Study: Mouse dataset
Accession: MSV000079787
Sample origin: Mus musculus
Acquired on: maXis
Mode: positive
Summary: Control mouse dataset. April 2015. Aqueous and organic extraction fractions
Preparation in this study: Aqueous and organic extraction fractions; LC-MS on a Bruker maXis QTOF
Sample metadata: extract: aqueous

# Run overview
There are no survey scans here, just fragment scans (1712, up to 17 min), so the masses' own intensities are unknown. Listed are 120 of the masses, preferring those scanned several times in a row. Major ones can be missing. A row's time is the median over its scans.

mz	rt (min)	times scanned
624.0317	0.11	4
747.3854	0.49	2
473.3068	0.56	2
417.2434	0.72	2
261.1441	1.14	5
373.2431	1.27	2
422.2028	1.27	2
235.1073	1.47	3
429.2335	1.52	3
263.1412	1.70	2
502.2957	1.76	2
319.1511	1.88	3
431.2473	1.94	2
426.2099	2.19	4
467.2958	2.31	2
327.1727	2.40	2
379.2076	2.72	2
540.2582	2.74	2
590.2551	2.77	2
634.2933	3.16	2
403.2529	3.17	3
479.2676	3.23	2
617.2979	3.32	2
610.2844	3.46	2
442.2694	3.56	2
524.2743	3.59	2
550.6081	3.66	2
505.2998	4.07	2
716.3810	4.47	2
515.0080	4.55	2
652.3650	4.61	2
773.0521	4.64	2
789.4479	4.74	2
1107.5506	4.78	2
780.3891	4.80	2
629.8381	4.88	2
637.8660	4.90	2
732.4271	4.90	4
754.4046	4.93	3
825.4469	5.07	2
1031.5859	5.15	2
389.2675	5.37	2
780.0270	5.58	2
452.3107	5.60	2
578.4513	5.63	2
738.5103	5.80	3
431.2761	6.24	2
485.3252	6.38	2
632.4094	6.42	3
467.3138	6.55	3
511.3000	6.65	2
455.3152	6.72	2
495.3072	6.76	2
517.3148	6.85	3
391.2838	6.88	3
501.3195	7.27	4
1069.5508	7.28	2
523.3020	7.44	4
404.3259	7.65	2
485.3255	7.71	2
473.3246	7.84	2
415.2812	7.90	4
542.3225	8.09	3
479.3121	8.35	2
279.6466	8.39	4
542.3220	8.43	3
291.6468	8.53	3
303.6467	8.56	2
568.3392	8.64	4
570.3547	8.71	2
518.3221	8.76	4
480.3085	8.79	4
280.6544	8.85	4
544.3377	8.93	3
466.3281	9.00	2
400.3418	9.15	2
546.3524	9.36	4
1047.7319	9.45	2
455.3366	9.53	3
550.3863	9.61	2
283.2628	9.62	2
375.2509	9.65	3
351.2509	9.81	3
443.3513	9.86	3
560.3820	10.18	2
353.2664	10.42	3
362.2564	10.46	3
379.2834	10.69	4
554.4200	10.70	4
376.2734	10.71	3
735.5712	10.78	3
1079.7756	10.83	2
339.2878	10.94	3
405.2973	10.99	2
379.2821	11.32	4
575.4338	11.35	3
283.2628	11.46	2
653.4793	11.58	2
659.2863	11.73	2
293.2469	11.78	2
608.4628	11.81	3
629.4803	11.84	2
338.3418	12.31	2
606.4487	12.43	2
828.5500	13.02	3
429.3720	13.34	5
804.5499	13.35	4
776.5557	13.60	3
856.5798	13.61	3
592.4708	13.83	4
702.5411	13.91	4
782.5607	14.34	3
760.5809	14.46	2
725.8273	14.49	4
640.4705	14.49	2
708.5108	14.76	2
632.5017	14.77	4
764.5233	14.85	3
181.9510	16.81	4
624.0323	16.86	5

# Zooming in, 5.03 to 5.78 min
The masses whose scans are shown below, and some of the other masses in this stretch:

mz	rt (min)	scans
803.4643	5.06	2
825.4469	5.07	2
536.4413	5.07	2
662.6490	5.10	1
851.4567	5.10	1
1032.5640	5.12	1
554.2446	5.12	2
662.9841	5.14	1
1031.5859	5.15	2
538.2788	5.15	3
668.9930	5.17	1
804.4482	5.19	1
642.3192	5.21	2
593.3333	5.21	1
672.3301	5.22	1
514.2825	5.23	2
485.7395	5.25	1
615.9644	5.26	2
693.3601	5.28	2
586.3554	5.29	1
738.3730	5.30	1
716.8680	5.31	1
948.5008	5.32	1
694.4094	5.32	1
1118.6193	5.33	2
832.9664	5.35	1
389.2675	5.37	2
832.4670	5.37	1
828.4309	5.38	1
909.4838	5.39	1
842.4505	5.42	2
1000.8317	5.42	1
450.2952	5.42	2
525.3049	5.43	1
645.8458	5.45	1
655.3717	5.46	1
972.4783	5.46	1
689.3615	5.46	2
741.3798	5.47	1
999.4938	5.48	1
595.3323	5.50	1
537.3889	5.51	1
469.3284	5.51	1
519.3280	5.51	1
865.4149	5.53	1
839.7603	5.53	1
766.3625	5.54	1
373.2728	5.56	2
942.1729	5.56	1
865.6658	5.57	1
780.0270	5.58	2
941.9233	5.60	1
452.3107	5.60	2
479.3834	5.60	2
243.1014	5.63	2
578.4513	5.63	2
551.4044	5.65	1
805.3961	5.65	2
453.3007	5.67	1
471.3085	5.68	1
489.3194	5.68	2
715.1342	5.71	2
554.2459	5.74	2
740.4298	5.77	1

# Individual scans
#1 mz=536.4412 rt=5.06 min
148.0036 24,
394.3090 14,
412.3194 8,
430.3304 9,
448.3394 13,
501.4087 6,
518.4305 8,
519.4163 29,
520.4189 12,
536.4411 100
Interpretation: Ion C31H58N3O4+, likely [M+H]+ of C31H57N3O4; structure open.
Peak assignments:
- 536.4411 = C31H58N3O4+ (precursor)
- 519.4163 = C31H55N2O4+
- 518.4305 = C31H56N3O3+
- 448.3394 = C27H46NO4+
- 412.3194 = C22H42N3O4+
- 394.3090 = C22H40N3O3+
Structure candidates for C31H57N3O4 [M+H]+, most likely first:
- CC(CCC(=O)NCCCNCCCCN)C1CCC2C3C(O)C(O)C4CC(O)CCC4(C)C3CCC12C (in silico) 11%
- Spermidine-CA, CC(CCC(=O)NCCCNCCCCN)C1CCC2C3C(O)CC4CC(O)CCC4(C)C3CC(O)C12C (in silico) 3%
- not listed 86%

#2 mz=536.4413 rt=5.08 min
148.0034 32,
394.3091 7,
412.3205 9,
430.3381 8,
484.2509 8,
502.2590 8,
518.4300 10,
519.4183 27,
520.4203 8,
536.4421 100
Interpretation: Composition C31H58N3O4+; not identified further.
Peak assignments:
- 536.4421 = C31H58N3O4+ (precursor)
- 519.4183 = C31H55N2O4+
- 518.4300 = C31H56N3O3+
- 394.3091 = C24H42O4+•
Structure candidates for C31H57N3O4 [M+H]+, most likely first:
- CC(CCC(=O)NCCCNCCCCN)C1CCC2C3C(O)C(O)C4CC(O)CCC4(C)C3CCC12C (in silico) 12%
- COC(=O)CCC(C)C1CCC2C3C(O)CC4CC(NCCCNCCCN)CCC4(C)C3CC(O)C12C 4%
- not listed 84%

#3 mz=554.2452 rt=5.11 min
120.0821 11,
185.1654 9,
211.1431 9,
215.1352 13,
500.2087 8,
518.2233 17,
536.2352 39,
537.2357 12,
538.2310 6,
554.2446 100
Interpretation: Losses from the precursor: H2O to 536.2352, 2 H2O to 518.2233. No confident formula. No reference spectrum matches.

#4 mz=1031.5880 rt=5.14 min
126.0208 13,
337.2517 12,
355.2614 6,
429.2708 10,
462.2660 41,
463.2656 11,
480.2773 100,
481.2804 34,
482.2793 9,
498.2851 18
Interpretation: Composition C52H91N2O14S2+; not identified further.
Peak assignments:
- 429.2708 = C19H41O10+

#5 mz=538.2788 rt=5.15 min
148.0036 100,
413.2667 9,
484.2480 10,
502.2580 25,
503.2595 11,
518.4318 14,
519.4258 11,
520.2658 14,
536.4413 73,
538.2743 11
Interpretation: Ion C26H45NNaO7S+, likely [M+Na]+ of C26H45NO7S; structure open.

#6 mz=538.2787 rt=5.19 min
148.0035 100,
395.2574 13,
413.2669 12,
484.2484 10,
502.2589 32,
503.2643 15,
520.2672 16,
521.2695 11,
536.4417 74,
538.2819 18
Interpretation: Composition C26H45NNaO7S+; not identified further.
Peak assignments:
- 538.2819 = C26H45NNaO7S+ (precursor)
- 520.2672 = C26H43NNaO6S+

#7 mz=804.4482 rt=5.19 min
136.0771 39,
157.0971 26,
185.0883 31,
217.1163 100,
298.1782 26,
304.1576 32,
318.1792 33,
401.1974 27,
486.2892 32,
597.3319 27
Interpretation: No confident formula. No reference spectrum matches.

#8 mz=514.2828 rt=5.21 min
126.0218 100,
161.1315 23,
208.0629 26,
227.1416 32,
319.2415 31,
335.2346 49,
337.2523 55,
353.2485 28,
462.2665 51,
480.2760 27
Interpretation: Level 3: related to the [M+H-H2O]+ ion of taurohyocholic acid, CC(CCC(=O)NCCS(=O)(=O)O)C1CCC2C3C(O)C(O)C4CC(O)CCC4(C)C3CCC12C, with +O (+15.9949 Da). That gives C26H44NO7S+. The link is tentative.
Peak assignments:
- 337.2523 = C24H33O+
- 335.2346 = C24H31O+
- 319.2415 = C24H31+
- 227.1416 = C16H19O+
- 208.0629 = C7H14NO4S+
- 161.1315 = C12H17+
- 126.0218 = C2H8NO3S+

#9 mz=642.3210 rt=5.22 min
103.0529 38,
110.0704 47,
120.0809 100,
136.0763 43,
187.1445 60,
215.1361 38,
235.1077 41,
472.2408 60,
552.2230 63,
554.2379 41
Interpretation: By mass alone: 136.0763 C8H10NO+, 120.0809 C8H10N+. No confident formula. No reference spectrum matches.

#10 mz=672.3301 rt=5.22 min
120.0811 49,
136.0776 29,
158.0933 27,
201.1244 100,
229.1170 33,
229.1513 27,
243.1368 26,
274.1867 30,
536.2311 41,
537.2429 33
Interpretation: By mass alone: 120.0811 C8H10N+. No confident formula. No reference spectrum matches.

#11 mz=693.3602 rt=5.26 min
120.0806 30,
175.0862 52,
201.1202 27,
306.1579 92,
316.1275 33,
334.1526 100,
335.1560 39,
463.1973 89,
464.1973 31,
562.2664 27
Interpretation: By mass alone: 120.0806 C8H10N+. No confident formula. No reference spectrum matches.

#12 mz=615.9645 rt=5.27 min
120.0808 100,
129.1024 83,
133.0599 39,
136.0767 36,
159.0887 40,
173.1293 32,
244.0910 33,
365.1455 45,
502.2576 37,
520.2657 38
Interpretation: By mass alone: 136.0767 C8H10NO+, 120.0808 C8H10N+. No confident formula. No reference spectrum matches.

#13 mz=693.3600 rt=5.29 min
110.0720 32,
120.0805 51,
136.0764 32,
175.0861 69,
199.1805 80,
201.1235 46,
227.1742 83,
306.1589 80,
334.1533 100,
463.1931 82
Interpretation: By mass alone: 136.0764 C8H10NO+, 120.0805 C8H10N+. No confident formula. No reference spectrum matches.

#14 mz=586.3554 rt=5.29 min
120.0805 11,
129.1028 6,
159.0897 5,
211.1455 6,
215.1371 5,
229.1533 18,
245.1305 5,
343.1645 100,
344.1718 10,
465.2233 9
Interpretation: By mass alone: 129.1028 C6H13N2O+, 120.0805 C8H10N+. No confident formula. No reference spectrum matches.

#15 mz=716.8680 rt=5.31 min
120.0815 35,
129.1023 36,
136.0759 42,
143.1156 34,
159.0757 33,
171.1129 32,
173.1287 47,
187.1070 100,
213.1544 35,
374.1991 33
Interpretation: By mass alone: 159.0757 C6H11N2O3+, 120.0815 C8H10N+. No confident formula. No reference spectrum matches.

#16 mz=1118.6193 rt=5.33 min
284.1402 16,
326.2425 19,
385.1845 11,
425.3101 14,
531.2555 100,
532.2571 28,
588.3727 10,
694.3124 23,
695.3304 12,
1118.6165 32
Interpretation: Ion formula probably C56H84N11O13+.

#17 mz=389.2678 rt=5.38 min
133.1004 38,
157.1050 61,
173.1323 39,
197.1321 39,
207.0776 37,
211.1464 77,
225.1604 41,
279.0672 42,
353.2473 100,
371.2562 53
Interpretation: Losses from the precursor: H2O to 371.2562, 2 H2O to 353.2473. By mass alone: 173.1323 C13H17+. No confident formula. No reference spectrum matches.

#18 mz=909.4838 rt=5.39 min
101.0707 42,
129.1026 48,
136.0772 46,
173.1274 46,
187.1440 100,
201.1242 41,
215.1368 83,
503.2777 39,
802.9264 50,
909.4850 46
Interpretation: By mass alone: 101.0707 C4H9N2O+. No confident formula. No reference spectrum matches.

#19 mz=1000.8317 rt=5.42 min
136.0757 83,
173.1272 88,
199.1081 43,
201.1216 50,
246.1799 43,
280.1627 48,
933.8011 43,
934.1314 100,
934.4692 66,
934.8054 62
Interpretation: Ion formula probably C65H110NO6+. Some main peaks are unassigned, so the spectrum may be mixed.

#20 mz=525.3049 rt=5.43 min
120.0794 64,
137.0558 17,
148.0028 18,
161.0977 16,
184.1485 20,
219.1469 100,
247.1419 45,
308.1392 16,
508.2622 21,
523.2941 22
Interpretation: No confident formula. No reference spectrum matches.

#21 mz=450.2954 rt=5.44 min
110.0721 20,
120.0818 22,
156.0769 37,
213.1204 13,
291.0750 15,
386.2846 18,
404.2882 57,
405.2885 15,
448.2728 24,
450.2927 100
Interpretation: Ion formula probably C24H40N3O5+.
Peak assignments:
- 450.2927 = C24H40N3O5+ (precursor)
- 404.2882 = C23H38N3O3+
- 156.0769 = C6H10N3O2+
- 120.0818 = C8H10N+
- 110.0721 = C5H8N3+

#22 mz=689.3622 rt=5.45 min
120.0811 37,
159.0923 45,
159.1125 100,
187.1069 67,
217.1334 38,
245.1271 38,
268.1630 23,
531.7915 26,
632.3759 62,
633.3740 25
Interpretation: By mass alone: 120.0811 C8H10N+. No confident formula. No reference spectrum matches.

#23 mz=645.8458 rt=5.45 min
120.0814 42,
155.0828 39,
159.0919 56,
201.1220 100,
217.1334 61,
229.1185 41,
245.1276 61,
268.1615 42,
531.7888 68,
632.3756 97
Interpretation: By mass alone: 120.0814 C8H10N+. No confident formula. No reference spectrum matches.

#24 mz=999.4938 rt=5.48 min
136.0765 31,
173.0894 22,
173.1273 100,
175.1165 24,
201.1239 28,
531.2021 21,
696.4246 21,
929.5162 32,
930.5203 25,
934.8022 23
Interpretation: By mass alone: 136.0765 C8H10NO+. No confident formula. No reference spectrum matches.

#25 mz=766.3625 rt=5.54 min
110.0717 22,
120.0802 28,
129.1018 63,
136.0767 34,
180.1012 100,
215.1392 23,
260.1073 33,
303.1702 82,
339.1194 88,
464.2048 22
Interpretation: By mass alone: 136.0767 C8H10NO+, 120.0802 C8H10N+. No confident formula. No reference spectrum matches.

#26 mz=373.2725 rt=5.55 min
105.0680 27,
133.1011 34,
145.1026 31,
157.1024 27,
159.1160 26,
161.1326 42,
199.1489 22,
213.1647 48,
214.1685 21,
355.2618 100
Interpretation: Composition C24H37O3+; not identified further.
Peak assignments:
- 355.2618 = C24H35O2+
- 213.1647 = C16H21+
- 199.1489 = C15H19+
- 161.1326 = C12H17+
- 159.1160 = C12H15+
- 133.1011 = C10H13+

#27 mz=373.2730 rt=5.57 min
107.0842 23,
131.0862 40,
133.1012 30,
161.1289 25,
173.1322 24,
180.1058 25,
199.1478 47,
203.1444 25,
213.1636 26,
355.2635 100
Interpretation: Composition C24H37O3+; not identified further.

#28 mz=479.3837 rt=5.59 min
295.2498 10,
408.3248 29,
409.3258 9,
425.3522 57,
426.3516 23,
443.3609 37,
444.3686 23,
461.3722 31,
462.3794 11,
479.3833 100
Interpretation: Likely Putrescine-CA, CC(CCC(=O)NCCCCN)C1CCC2C3C(O)CC4CC(O)CCC4(C)C3CC(O)C12C or a close isomer (C28H50N2O4, [M+H]+). Likely class: Steroids and steroid derivatives.
Peak assignments:
- 479.3833 = C28H51N2O4+ (precursor)
- 462.3794 = C28H50N2O3+•
- 461.3722 = C28H49N2O3+
- 444.3686 = C28H48N2O2+•
- 443.3609 = C28H47N2O2+
- 425.3522 = C28H45N2O+
- 408.3248 = C28H42NO+
Structure candidates for C28H50N2O4 [M+H]+, most likely first:
- Putrescine-CA, CC(CCC(=O)NCCCCN)C1CCC2C3C(O)CC4CC(O)CCC4(C)C3CC(O)C12C 47%
- CC(CCC(=O)NCCCCN)C1CCC2C3C(O)C(O)C4CC(O)CCC4(C)C3CCC12C (in silico) 3%
- not listed 50%

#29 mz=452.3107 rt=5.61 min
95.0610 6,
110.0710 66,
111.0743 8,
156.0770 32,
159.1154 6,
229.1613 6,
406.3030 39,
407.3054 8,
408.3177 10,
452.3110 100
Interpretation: Ion C24H42N3O5+, likely [M+H]+ of C24H41N3O5; structure open.
Peak assignments:
- 406.3030 = C23H40N3O3+
- 156.0770 = C6H10N3O2+
- 110.0710 = C5H8N3+
- 95.0610 = C5H7N2+
Structure candidates for C24H41N3O5 [M+H]+, most likely first:
- O=C(O)CCCCCCCCCCCCCCCCC(=O)NC(Cc1cnc[nH]1)C(=O)O (in silico) 12%
- O=C(CCCCCCCC1OC1CCCCCCCCO)NC(Cc1cnc[nH]1)C(=O)O (in silico) 4%
- not listed 84%

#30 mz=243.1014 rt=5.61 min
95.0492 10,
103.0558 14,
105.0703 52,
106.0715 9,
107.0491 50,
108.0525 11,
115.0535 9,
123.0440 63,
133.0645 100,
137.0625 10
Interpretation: Tentative: Equol (C15H14O3, [M+H]+), Oc1ccc(C2COc3cc(O)ccc3C2)cc1, or a close isomer.
Peak assignments:
- 133.0645 = C9H9O+
- 123.0440 = C7H7O2+
- 115.0535 = C9H7+
- 107.0491 = C7H7O+
- 105.0703 = C8H9+

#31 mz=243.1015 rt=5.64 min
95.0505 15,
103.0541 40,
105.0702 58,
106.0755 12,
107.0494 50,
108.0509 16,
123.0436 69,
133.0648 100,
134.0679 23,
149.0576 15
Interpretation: [M+H]+ of C15H14O3; best candidate, uncertain: Equol, Oc1ccc(C2COc3cc(O)ccc3C2)cc1. A better scan would help confirm this.
Peak assignments:
- 133.0648 = C9H9O+
- 123.0436 = C7H7O2+
- 107.0494 = C7H7O+
- 105.0702 = C8H9+
- 103.0541 = C8H7+
Structure candidates for C15H14O3 [M+H]+, most likely first:
- Equol, Oc1ccc(C2COc3cc(O)ccc3C2)cc1 53%
- 3-(3-hydroxyphenyl)-3,4-dihydro-2H-1-benzopyran-7-ol, Oc1cccc(C2COc3cc(O)ccc3C2)c1 8%
- not listed 39%

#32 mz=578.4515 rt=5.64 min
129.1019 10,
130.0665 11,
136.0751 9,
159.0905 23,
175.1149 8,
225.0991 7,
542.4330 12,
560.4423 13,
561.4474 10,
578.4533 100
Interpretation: Ion C33H60N3O5+, likely [M+H]+ of C33H59N3O5; structure open. Likely class: Steroids and steroid derivatives. A better scan would help confirm this.
Peak assignments:
- 578.4533 = C33H60N3O5+ (precursor)
- 561.4474 = C33H59N3O4+•
- 560.4423 = C33H58N3O4+
- 542.4330 = C33H56N3O3+
- 225.0991 = C11H15NO4+•
- 159.0905 = C10H11N2+
- 136.0751 = C8H10NO+
- 129.1019 = C6H13N2O+
Structure candidates for C33H59N3O5 [M+H]+, most likely first:
- CC(=O)NCCCCNCCCNC(=O)CCC(C)C1CCC2C3C(O)C(O)C4CC(O)CCC4(C)C3CCC12C 16%
- N-acetyl-spermidine-CA, CC(=O)NCCCCNCCCNC(=O)CCC(C)C1CCC2C3C(O)CC4CC(O)CCC4(C)C3CC(O)C12C 15%
- CC(=O)NCCCNCCCCNC(=O)CCC(C)C1CCC2C3C(O)CC4CC(O)CCC4(C)C3CC(O)C12C (in silico) 10%
- not listed 59%

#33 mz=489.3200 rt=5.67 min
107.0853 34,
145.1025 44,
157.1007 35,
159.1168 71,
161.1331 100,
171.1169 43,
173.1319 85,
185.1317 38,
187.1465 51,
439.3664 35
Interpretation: Composition C29H45O6+; not identified further.
Peak assignments:
- 187.1465 = C14H19+
- 185.1317 = C14H17+
- 173.1319 = C13H17+
- 171.1169 = C13H15+
- 161.1331 = C12H17+
- 159.1168 = C12H15+
- 157.1007 = C12H13+
- 107.0853 = C8H11+
Structure candidates for C29H44O6 [M+H]+, most likely first:
- CC1(C)CCC2(C(=O)O)CCC3=C(CCC4C3(C)CCC3C4(C)CC(O)C(O)C3(C)C(=O)O)C2C1 15%
- not listed 85%

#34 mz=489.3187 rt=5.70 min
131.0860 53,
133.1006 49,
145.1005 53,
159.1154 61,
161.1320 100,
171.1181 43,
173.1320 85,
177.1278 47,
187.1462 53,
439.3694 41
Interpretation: Composition C29H45O6+; not identified further.
Peak assignments:
- 177.1278 = C12H17O+
- 173.1320 = C13H17+
- 161.1320 = C12H17+
- 145.1005 = C11H13+
- 133.1006 = C10H13+
- 131.0860 = C10H11+
Structure candidates for C29H44O6 [M+H]+, most likely first:
- CC1(C)CCC2(C(=O)O)CCC3=C(CCC4C3(C)CCC3C4(C)CC(O)C(O)C3(C)C(=O)O)C2C1 15%
- not listed 85%

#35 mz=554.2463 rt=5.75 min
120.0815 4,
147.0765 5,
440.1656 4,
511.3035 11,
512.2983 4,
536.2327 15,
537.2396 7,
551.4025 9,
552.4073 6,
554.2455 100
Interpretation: By mass alone: 120.0815 C8H10N+. No confident formula. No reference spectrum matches.

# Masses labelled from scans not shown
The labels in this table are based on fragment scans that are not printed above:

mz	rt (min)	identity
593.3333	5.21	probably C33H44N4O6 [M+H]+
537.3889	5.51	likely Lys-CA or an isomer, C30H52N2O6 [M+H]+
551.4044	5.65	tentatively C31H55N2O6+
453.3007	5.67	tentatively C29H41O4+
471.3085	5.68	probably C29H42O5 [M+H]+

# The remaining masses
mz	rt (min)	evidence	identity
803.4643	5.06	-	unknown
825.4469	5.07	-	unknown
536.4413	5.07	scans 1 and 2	probably C31H57N3O4 [M+H]+
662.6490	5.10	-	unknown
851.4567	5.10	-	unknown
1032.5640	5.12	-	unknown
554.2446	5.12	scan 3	unknown
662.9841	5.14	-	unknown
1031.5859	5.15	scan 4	C52H91N2O14S2+
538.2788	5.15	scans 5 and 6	probably C26H45NO7S [M+Na]+
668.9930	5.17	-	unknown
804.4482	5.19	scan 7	unknown
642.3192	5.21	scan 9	unknown
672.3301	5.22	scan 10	unknown
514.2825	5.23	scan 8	C26H44NO7S+
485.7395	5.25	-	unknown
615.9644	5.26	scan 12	unknown
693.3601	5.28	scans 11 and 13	unknown
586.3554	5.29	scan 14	unknown
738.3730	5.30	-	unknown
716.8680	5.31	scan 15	unknown
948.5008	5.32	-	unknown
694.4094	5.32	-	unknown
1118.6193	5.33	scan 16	tentatively C56H84N11O13+
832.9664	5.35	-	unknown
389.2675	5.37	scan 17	unknown
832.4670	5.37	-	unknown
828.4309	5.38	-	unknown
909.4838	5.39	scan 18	unknown
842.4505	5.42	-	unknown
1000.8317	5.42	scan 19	tentatively C65H110NO6+ (the spectrum may be mixed)
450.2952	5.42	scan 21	tentatively C24H40N3O5+
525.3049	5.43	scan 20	unknown
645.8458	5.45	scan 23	unknown
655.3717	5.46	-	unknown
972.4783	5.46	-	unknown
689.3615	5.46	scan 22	unknown
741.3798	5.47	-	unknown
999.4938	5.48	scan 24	unknown
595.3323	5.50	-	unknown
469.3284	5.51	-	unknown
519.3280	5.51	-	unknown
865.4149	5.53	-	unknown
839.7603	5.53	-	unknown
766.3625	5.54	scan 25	unknown
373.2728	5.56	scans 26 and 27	C24H37O3+
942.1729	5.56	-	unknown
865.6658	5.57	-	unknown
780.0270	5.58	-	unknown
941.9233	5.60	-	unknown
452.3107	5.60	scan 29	probably C24H41N3O5 [M+H]+
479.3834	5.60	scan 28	likely Putrescine-CA or an isomer, C28H50N2O4 [M+H]+
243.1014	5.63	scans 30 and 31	tentatively Equol or an isomer, C15H14O3 [M+H]+
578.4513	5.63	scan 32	probably C33H59N3O5 [M+H]+
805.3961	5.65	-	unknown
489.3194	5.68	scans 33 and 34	C29H45O6+
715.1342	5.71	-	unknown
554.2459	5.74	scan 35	unknown
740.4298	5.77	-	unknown